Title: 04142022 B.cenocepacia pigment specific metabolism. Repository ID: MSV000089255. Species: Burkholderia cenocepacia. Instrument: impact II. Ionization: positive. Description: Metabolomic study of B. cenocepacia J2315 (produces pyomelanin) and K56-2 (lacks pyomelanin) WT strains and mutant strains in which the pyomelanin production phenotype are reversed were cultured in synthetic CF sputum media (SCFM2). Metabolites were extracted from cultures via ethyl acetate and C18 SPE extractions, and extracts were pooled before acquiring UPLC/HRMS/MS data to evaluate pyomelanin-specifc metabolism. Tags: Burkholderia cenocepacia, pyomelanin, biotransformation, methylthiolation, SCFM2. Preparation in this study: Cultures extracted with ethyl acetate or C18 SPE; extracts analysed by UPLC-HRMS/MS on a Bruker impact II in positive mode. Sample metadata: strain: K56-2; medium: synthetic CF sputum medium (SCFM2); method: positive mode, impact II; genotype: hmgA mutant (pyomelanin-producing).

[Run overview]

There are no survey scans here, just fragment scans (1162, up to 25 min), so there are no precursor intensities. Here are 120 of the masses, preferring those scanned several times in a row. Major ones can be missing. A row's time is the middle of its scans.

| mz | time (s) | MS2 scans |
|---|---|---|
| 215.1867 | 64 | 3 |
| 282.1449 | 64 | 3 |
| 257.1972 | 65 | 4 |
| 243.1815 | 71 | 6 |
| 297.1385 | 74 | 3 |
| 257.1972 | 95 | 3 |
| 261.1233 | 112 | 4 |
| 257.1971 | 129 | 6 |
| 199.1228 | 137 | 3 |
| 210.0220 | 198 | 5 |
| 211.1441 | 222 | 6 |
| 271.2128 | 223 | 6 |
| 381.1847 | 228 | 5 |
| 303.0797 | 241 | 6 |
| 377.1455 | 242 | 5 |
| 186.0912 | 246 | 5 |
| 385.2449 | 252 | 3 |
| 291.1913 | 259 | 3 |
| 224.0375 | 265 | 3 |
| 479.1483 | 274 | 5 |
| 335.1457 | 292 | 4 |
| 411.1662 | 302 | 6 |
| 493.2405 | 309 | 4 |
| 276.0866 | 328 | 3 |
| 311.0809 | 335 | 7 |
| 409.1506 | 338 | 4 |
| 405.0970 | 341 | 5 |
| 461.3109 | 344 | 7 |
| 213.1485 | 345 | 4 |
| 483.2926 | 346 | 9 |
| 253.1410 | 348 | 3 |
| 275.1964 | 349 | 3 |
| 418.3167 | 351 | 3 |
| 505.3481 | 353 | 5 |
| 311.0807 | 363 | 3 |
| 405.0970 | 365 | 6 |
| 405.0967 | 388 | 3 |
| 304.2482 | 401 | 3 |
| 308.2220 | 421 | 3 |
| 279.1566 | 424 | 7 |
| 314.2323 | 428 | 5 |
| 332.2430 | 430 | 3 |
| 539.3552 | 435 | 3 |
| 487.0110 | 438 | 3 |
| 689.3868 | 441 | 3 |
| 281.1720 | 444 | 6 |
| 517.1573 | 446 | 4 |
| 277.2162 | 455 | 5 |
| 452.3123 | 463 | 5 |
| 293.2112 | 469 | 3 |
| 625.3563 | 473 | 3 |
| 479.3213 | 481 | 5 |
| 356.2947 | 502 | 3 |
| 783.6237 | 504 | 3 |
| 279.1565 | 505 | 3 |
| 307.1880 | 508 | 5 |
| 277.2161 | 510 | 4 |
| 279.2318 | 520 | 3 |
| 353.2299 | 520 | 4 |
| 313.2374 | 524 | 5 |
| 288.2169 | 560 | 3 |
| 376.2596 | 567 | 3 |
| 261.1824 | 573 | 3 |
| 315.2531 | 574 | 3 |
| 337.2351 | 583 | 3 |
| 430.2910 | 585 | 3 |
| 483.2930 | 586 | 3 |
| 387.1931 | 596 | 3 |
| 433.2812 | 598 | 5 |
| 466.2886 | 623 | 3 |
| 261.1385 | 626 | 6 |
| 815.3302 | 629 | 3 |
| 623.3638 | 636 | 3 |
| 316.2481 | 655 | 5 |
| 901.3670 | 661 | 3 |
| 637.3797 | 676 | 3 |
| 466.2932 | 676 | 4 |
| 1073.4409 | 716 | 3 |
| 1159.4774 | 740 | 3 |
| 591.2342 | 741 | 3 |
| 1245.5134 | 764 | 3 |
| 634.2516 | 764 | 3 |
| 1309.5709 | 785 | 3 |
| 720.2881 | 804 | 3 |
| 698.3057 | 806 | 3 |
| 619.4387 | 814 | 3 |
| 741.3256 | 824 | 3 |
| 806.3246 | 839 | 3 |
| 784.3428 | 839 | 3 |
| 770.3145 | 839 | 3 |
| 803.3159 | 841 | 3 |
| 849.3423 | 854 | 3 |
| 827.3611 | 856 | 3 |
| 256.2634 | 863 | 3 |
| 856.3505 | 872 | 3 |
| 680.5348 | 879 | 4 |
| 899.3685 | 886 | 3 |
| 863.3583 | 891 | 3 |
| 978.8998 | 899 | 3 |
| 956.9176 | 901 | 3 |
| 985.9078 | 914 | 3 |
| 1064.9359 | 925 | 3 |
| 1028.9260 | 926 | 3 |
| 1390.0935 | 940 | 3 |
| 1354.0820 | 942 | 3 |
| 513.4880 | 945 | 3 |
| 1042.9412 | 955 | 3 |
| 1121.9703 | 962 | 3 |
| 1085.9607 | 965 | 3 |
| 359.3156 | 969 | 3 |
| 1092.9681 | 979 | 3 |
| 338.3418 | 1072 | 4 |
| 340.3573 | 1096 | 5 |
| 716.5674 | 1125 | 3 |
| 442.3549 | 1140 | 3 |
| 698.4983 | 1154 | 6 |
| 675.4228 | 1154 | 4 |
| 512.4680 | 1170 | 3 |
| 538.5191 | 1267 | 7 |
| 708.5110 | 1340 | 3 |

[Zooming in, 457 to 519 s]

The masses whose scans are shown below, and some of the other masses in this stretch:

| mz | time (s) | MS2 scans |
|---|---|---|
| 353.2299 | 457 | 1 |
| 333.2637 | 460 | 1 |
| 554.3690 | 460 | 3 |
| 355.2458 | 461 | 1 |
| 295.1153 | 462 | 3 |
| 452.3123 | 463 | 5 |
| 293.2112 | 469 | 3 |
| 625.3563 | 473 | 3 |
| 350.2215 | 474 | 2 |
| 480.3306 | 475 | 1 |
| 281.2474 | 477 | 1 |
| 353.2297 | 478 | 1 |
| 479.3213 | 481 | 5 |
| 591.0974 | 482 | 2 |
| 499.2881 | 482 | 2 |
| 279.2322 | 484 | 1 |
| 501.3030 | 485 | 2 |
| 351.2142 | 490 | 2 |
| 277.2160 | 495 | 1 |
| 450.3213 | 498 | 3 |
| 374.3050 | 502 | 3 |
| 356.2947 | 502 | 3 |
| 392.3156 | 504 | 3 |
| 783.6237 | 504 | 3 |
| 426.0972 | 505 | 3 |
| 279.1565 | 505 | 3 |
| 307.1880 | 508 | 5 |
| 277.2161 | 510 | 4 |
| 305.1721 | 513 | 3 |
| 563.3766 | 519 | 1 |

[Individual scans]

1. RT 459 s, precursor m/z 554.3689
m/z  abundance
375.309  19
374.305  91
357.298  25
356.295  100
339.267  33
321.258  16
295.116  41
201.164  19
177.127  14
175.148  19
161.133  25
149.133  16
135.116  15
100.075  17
C30H52NO8+; most likely C30H51NO8 as [M+H]+. No structure assigned. Confidence 0.91. Likely class: Steroids and steroid derivatives.
Peak assignments:
  100.075 C5H10NO+
  135.116 C10H15+
  149.133 C11H17+
  161.133 C12H17+
  175.148 C13H19+
  177.127 C12H17O+
  201.164 C15H21+
  356.295 C24H38NO+
  374.305 C24H40NO2+

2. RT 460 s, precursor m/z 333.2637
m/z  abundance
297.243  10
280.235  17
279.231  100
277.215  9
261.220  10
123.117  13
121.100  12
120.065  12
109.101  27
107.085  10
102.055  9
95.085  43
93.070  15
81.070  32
C18H37O5+; most likely C18H36O5 as [M+H]+. No structure assigned. Confidence 0.95. Likely class: Fatty Acyls.
Peak assignments:
  81.070 C6H9+
  93.070 C7H9+
  95.085 C7H11+
  107.085 C8H11+
  109.101 C8H13+
  121.100 C9H13+
  123.117 C9H15+
  261.220 C18H29O+
  279.231 C18H31O2+
  297.243 C18H33O3+

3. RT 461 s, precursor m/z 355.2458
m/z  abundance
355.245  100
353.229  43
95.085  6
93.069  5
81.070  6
Appears at about the same time as scan 2, and the two masses fit one molecule, C18H36O5, as [M+H]+ there and [M+Na]+ here. So this ion is probably C18H36NaO5+.

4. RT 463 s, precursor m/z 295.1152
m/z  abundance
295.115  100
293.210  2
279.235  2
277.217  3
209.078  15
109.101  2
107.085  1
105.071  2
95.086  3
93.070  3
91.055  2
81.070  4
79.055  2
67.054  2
C13H20NaO6+; most likely C13H20O6 as [M+Na]+. No structure assigned. Confidence 0.94.
Peak assignments:
  67.054 C5H7+
  79.055 C6H7+
  81.070 C6H9+
  91.055 C7H7+
  93.070 C7H9+
  95.086 C7H11+
  105.071 C8H9+
  107.085 C8H11+
  109.101 C8H13+
  209.078 C9H14NaO4+
  295.115 precursor

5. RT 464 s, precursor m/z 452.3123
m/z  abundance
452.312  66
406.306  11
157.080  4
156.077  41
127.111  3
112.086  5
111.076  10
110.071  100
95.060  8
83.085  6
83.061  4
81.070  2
C24H42N3O5+; most likely C24H41N3O5 as [M+H]+. No structure assigned. Confidence 0.91. Likely class: Carboxylic acids and derivatives.
Possible structures for C24H41N3O5 [M+H]+ (probability):
  O=C(O)CCCCCCCCCCCCCCCCC(=O)NC(Cc1cnc[nH]1)C(=O)O (in silico): 9%
  O=C(CCCCCCCC1OC1CCCCCCCCO)NC(Cc1cnc[nH]1)C(=O)O (in silico): 5%
  not listed: 86%
Peak assignments:
  83.061 C4H7N2+
  83.085 C6H11+
  95.060 C5H7N2+
  110.071 C5H8N3+
  112.086 C5H10N3+
  156.077 C6H10N3O2+
  406.306 C23H40N3O3+
  452.312 precursor

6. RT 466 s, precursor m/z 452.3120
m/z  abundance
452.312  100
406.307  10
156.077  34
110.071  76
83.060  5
C24H42N3O5+; most likely C24H41N3O5 as [M+H]+. No structure assigned. Confidence 0.82.
Possible structures for C24H41N3O5 [M+H]+ (probability):
  O=C(O)CCCCCCCCCCCCCCCCC(=O)NC(Cc1cnc[nH]1)C(=O)O (in silico): 12%
  O=C(CCCCCCCC1OC1CCCCCCCCO)NC(Cc1cnc[nH]1)C(=O)O (in silico): 7%
  not listed: 81%
Peak assignments:
  83.060 C4H7N2+
  110.071 C5H8N3+
  156.077 C6H10N3O2+
  406.307 C23H40N3O3+
  452.312 precursor

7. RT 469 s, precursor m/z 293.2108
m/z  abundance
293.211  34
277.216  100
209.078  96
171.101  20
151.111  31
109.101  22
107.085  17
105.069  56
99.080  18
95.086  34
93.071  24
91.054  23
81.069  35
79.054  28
The ion is C18H29O3+. Confidence 0.99.
Peak assignments:
  79.054 C6H7+
  81.069 C6H9+
  91.054 C7H7+
  93.071 C7H9+
  95.086 C7H11+
  99.080 C6H11O+
  105.069 C8H9+
  107.085 C8H11+
  109.101 C8H13+
  151.111 C10H15O+
  171.101 C9H15O3+
  293.211 precursor

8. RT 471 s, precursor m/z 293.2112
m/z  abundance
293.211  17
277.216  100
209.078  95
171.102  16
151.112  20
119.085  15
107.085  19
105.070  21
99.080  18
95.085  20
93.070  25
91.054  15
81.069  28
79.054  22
The ion is C18H29O3+. Confidence 1.00.
Peak assignments:
  79.054 C6H7+
  81.069 C6H9+
  91.054 C7H7+
  93.070 C7H9+
  95.085 C7H11+
  99.080 C6H11O+
  105.070 C8H9+
  107.085 C8H11+
  119.085 C9H11+
  151.112 C10H15O+
  171.102 C9H15O3+
  293.211 precursor

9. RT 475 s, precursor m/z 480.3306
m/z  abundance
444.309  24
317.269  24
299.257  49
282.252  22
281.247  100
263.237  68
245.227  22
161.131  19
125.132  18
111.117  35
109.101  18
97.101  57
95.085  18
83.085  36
Formula candidates: C27H46NO6+, score 0.14. Neutral losses: 2 H2O to 444.309. Low-mass fragments fit 125.132 C9H17+, 111.117 C8H15+, 109.101 C8H13+, 97.101 C7H13+, 95.085 C7H11+, 83.085 C6H11+.

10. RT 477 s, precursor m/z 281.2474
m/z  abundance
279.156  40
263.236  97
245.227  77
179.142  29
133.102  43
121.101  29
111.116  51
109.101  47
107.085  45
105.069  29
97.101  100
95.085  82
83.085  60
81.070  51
The ion is C18H33O2+. Confidence 1.00. Likely class: Fatty Acyls.
Peak assignments:
  81.070 C6H9+
  83.085 C6H11+
  95.085 C7H11+
  97.101 C7H13+
  105.069 C8H9+
  107.085 C8H11+
  109.101 C8H13+
  111.116 C8H15+
  121.101 C9H13+
  133.102 C10H13+
  179.142 C12H19O+
  245.227 C18H29+
  263.236 C18H31O+

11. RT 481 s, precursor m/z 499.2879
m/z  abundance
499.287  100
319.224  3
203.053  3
C24H44NaO9+; most likely C24H44O9 as [M+Na]+. No structure assigned. Confidence 0.97. Likely class: Fatty Acyls.
Peak assignments:
  203.053 C6H12NaO6+
  319.224 C18H32NaO3+
  499.287 precursor

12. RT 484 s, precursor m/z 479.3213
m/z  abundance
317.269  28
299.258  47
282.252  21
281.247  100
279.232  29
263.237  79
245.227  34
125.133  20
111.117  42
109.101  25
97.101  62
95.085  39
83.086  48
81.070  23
C24H47O9+; most likely C24H46O9 as [M+H]+. No structure assigned. Confidence 0.98. Likely class: Fatty Acyls.
Peak assignments:
  81.070 C6H9+
  83.086 C6H11+
  95.085 C7H11+
  97.101 C7H13+
  109.101 C8H13+
  111.117 C8H15+
  125.133 C9H17+
  245.227 C18H29+
  263.237 C18H31O+
  281.247 C18H33O2+
  299.258 C18H35O3+
  317.269 C18H37O4+

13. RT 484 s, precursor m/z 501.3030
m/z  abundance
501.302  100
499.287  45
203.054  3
Appears at about the same time as scan 12, and together they fit one molecule, C24H46O9, as [M+H]+ there and [M+Na]+ here. The ion is then C24H46NaO9+.

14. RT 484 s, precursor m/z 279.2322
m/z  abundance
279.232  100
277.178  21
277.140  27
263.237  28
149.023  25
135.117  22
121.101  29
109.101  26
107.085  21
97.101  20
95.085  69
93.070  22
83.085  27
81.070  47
The ion is C18H31O2+. Confidence 1.00. Likely class: Fatty Acyls.
Peak assignments:
  81.070 C6H9+
  83.085 C6H11+
  93.070 C7H9+
  95.085 C7H11+
  97.101 C7H13+
  107.085 C8H11+
  109.101 C8H13+
  121.101 C9H13+
  135.117 C10H15+
  279.232 precursor

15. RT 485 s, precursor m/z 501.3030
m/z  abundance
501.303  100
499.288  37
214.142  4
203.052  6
Appears at about the same time as scan 12, and together they fit one molecule, C24H46O9, as [M+H]+ there and [M+Na]+ here. So this ion is probably C24H46NaO9+.

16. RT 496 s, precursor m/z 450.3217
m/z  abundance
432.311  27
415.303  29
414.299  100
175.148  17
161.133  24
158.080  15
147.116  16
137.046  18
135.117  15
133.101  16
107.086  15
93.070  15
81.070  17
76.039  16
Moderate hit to Glycoursodeoxycholic acid, CC(CCC(=O)NCC(=O)O)C1CCC2C3C(O)CC4CC(O)CCC4(C)C3CCC12C; C26H43NO5 as [M+H]+. The formula is firmer than the structure. Alternative with the same formula: glycodeoxycholic acid (CC(CCC(=O)NCC(=O)O)C1CCC2C3CCC4CC(O)CCC4(C)C3CC(O)C12C). Class: Lipids and lipid-like molecules / Steroids and steroid derivatives.
Peak assignments:
  76.039 C2H6NO2+
  81.070 C6H9+
  93.070 C7H9+
  107.086 C8H11+
  133.101 C10H13+
  135.117 C10H15+
  147.116 C11H15+
  158.080 C7H12NO3+
  161.133 C12H17+
  175.148 C13H19+
  414.299 C26H40NO3+
  432.311 C26H42NO4+

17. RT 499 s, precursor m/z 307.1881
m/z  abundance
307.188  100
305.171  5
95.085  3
Ion formula probably C16H28NaO4+. This scan alone may not settle the call.

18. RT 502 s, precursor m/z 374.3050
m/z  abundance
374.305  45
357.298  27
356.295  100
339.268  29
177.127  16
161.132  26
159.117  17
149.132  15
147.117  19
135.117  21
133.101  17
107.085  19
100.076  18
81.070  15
Level 3: related to the [M+H-H2O]+ ion of ChenoDeoxyCholic acid, CC(CCC(=O)O)C1CCC2C3C(O)CC4CC(O)CCC4(C)C3CCC12C, with +HN -O (-0.9840 Da). Ion formula C24H40NO2+. Probably O replaced by NH (such as acid to amide); the site is not known. The link is tentative.
Peak assignments:
  81.070 C6H9+
  100.076 C5H10NO+
  107.085 C8H11+
  133.101 C10H13+
  135.117 C10H15+
  147.117 C11H15+
  149.132 C11H17+
  159.117 C12H15+
  161.132 C12H17+
  177.127 C12H17O+
  339.268 C24H35O+
  356.295 C24H38NO+
  374.305 precursor

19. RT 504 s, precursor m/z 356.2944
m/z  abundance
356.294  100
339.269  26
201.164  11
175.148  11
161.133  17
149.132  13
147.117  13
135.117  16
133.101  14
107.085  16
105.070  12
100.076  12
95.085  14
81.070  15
The ion is C24H38NO+. Confidence 0.99. Likely class: Steroids and steroid derivatives.
Peak assignments:
  81.070 C6H9+
  95.085 C7H11+
  100.076 C5H10NO+
  105.070 C8H9+
  107.085 C8H11+
  133.101 C10H13+
  135.117 C10H15+
  147.117 C11H15+
  149.132 C11H17+
  161.133 C12H17+
  175.148 C13H19+
  201.164 C15H21+
  339.269 C24H35O+
  356.294 precursor

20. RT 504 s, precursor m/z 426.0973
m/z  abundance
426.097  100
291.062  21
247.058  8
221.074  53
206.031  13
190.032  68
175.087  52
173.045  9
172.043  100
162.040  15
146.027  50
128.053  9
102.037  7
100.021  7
C18H24N3O3S3+; most likely C18H23N3O3S3 as [M+H]+. No structure assigned. Confidence 0.77.
Possible structures for C18H23N3O3S3 [M+H]+ (probability):
  CN1C(C(=O)O)CSC1C1CSC(C2CSC(c3ccccc3O)=N2)N1C (in silico): 15%
  not listed: 85%
Peak assignments:
  100.021 C4H6NS+
  102.037 C4H8NS+
  128.053 C6H10NS+
  146.027 C5H8NO2S+
  162.040 C6H12NS2+
  172.043 C7H10NO2S+
  175.087 C10H11N2O+
  190.032 C10H8NOS+
  206.031 C7H12NO2S2+
  221.074 C11H13N2OS+
  247.058 C17H11S+
  291.062 C14H15N2OS2+
  426.097 precursor

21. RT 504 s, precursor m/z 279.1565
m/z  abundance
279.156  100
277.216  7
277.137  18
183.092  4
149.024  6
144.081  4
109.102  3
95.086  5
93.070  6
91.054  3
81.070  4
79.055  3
Ion formula probably C14H24NaO4+.

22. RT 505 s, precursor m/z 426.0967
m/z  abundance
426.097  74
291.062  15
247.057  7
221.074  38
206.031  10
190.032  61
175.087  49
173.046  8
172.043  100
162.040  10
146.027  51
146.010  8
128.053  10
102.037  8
C18H24N3O3S3+; most likely C18H23N3O3S3 as [M+H]+. No structure assigned. Confidence 0.77.
Possible structures for C18H23N3O3S3 [M+H]+ (probability):
  CN1C(C(=O)O)CSC1C1CSC(C2CSC(c3ccccc3O)=N2)N1C (in silico): 15%
  not listed: 85%
Peak assignments:
  102.037 C4H8NS+
  128.053 C6H10NS+
  146.010 C5H8NS2+
  146.027 C5H8NO2S+
  162.040 C6H12NS2+
  172.043 C7H10NO2S+
  175.087 C10H11N2O+
  190.032 C10H8NOS+
  206.031 C7H12NO2S2+
  221.074 C11H13N2OS+
  291.062 C14H15N2OS2+
  426.097 precursor

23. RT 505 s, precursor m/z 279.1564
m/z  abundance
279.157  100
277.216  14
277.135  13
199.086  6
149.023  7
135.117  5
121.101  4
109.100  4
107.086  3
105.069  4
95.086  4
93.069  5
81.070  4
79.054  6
Ion formula probably C14H24NaO4+.

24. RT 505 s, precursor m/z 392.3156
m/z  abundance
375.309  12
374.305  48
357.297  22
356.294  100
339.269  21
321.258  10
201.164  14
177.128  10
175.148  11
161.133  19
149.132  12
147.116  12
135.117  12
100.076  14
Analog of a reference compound (CC(CCC(=O)OCCN)C1CCC2C3CC(O)C4CC(O)CCC4(C)C3CCC12C); mass difference -44.0262, -C2H4O. Likely C24H41NO3, observed as [M+H]+. The scaffold is a hypothesis.
Peak assignments:
  100.076 C5H10NO+
  135.117 C10H15+
  147.116 C11H15+
  149.132 C11H17+
  161.133 C12H17+
  175.148 C13H19+
  177.128 C12H17O+
  201.164 C15H21+
  321.258 C24H33+
  356.294 C24H38NO+
  374.305 C24H40NO2+

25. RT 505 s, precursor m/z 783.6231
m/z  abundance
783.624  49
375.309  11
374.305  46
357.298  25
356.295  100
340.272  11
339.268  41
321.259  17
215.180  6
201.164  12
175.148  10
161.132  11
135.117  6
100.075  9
Comes out with scan 24, and together they fit one molecule, C24H41NO3, as [M+H]+ there and [2M+H]+ here. That would make the ion C48H83N2O6+.
Peak assignments:
  100.075 C5H10NO+
  135.117 C10H15+
  161.132 C12H17+
  175.148 C13H19+
  201.164 C15H21+
  215.180 C16H23+
  339.268 C24H35O+
  356.295 C24H38NO+
  374.305 C24H40NO2+
  783.624 precursor

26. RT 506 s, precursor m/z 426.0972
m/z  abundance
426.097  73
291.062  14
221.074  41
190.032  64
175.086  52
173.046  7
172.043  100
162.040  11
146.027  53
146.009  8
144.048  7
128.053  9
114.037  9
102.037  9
C18H24N3O3S3+; most likely C18H23N3O3S3 as [M+H]+. No structure assigned. Confidence 0.77.
Possible structures for C18H23N3O3S3 [M+H]+ (probability):
  CN1C(C(=O)O)CSC1C1CSC(C2CSC(c3ccccc3O)=N2)N1C (in silico): 15%
  not listed: 85%
Peak assignments:
  102.037 C4H8NS+
  114.037 C5H8NS+
  128.053 C6H10NS+
  144.048 C6H10NOS+
  146.009 C5H8NS2+
  146.027 C5H8NO2S+
  162.040 C6H12NS2+
  172.043 C7H10NO2S+
  175.086 C10H11N2O+
  190.032 C10H8NOS+
  221.074 C11H13N2OS+
  291.062 C14H15N2OS2+
  426.097 precursor

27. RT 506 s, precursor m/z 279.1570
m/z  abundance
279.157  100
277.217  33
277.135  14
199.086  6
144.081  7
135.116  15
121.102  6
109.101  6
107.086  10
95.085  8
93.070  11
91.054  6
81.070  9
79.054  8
Ion formula probably C14H24NaO4+. Confidence 0.61.
Peak assignments:
  79.054 C6H7+
  81.070 C6H9+
  91.054 C7H7+
  93.070 C7H9+
  95.085 C7H11+
  107.086 C8H11+
  109.101 C8H13+
  121.102 C9H13+
  135.116 C10H15+
  279.157 precursor

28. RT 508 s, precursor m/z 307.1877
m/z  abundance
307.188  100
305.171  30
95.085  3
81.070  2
Ion formula probably C16H28NaO4+.

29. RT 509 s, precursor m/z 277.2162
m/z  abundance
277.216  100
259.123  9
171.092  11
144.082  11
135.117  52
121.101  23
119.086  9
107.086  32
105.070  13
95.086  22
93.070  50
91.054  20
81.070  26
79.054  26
The ion is C18H29O2+. Confidence 1.00. Likely class: Fatty Acyls.
Peak assignments:
  79.054 C6H7+
  81.070 C6H9+
  91.054 C7H7+
  93.070 C7H9+
  95.086 C7H11+
  105.070 C8H9+
  107.086 C8H11+
  121.101 C9H13+
  135.117 C10H15+
  277.216 precursor

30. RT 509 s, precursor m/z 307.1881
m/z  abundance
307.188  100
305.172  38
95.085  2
Ion formula probably C16H28NaO4+.

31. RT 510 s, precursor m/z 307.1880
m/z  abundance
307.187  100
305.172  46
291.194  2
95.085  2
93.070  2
Ion formula probably C16H28NaO4+.

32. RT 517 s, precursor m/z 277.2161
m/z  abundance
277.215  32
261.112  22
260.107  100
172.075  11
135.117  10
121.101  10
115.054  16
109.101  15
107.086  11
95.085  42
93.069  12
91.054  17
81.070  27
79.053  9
The ion is C18H29O2+. Confidence 1.00.
Possible structures for C18H28O2 [M+H]+ (probability):
  Bolandiol, CC12CCC3C4CCC(O)C=C4CCC3C1CCC2O: 11%
  not listed: 89%
Peak assignments:
  79.053 C6H7+
  81.070 C6H9+
  91.054 C7H7+
  93.069 C7H9+
  95.085 C7H11+
  107.086 C8H11+
  109.101 C8H13+
  115.054 C9H7+
  121.101 C9H13+
  135.117 C10H15+
  277.215 precursor

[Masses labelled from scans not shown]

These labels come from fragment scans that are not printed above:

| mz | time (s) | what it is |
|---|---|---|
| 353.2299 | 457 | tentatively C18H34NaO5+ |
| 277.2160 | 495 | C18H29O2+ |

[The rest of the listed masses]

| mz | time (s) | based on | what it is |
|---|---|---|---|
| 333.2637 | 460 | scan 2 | probably C18H36O5 [M+H]+ |
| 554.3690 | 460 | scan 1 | probably C30H51NO8 [M+H]+ |
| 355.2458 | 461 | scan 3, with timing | probably [M+Na]+ of the molecule that gives 333.2637 (C18H36O5) |
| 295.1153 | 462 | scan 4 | probably C13H20O6 [M+Na]+ |
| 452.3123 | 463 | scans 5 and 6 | probably C24H41N3O5 [M+H]+ |
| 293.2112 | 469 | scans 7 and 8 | C18H29O3+ |
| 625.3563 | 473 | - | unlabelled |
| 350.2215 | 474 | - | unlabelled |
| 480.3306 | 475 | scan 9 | unlabelled |
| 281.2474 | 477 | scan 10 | C18H33O2+ |
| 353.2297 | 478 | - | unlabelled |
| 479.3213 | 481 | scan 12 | probably C24H46O9 [M+H]+ |
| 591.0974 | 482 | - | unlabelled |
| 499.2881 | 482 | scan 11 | probably C24H44O9 [M+Na]+ |
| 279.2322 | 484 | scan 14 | C18H31O2+ |
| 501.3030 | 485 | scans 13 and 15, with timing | probably [M+Na]+ of the molecule that gives 479.3213 (C24H46O9) |
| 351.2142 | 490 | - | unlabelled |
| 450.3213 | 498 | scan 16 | tentatively Glycoursodeoxycholic acid or an isomer, C26H43NO5 [M+H]+ |
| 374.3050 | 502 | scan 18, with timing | probably [M+H-H2O]+ of the molecule that gives 392.3156 (C24H41NO3) |
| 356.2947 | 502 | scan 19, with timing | probably [M+H-2H2O]+ of the molecule that gives 392.3156 (C24H41NO3) |
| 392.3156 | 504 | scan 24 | probably C24H41NO3 [M+H]+ |
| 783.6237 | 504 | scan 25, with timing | probably [2M+H]+ of the molecule that gives 392.3156 (C24H41NO3) |
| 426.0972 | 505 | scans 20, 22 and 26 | probably C18H23N3O3S3 [M+H]+ |
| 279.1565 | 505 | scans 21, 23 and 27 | tentatively C14H24NaO4+ |
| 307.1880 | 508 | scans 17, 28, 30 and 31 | tentatively C16H28NaO4+ |
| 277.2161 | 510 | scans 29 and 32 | C18H29O2+ |
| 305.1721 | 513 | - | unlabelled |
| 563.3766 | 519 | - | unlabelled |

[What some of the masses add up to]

- At 460 s, 2 masses probably come from one molecule, C18H36O5: 333.2637 [M+H]+ and 355.2458 [M+Na]+.
- At 481 s, 2 masses probably come from one molecule, C24H46O9: 479.3213 [M+H]+ and 501.3030 [M+Na]+.
- At 504 s, 4 masses probably come from one molecule, C24H41NO3: 392.3156 [M+H]+, 374.3050 [M+H-H2O]+, 356.2947 [M+H-2H2O]+ and 783.6237 [2M+H]+.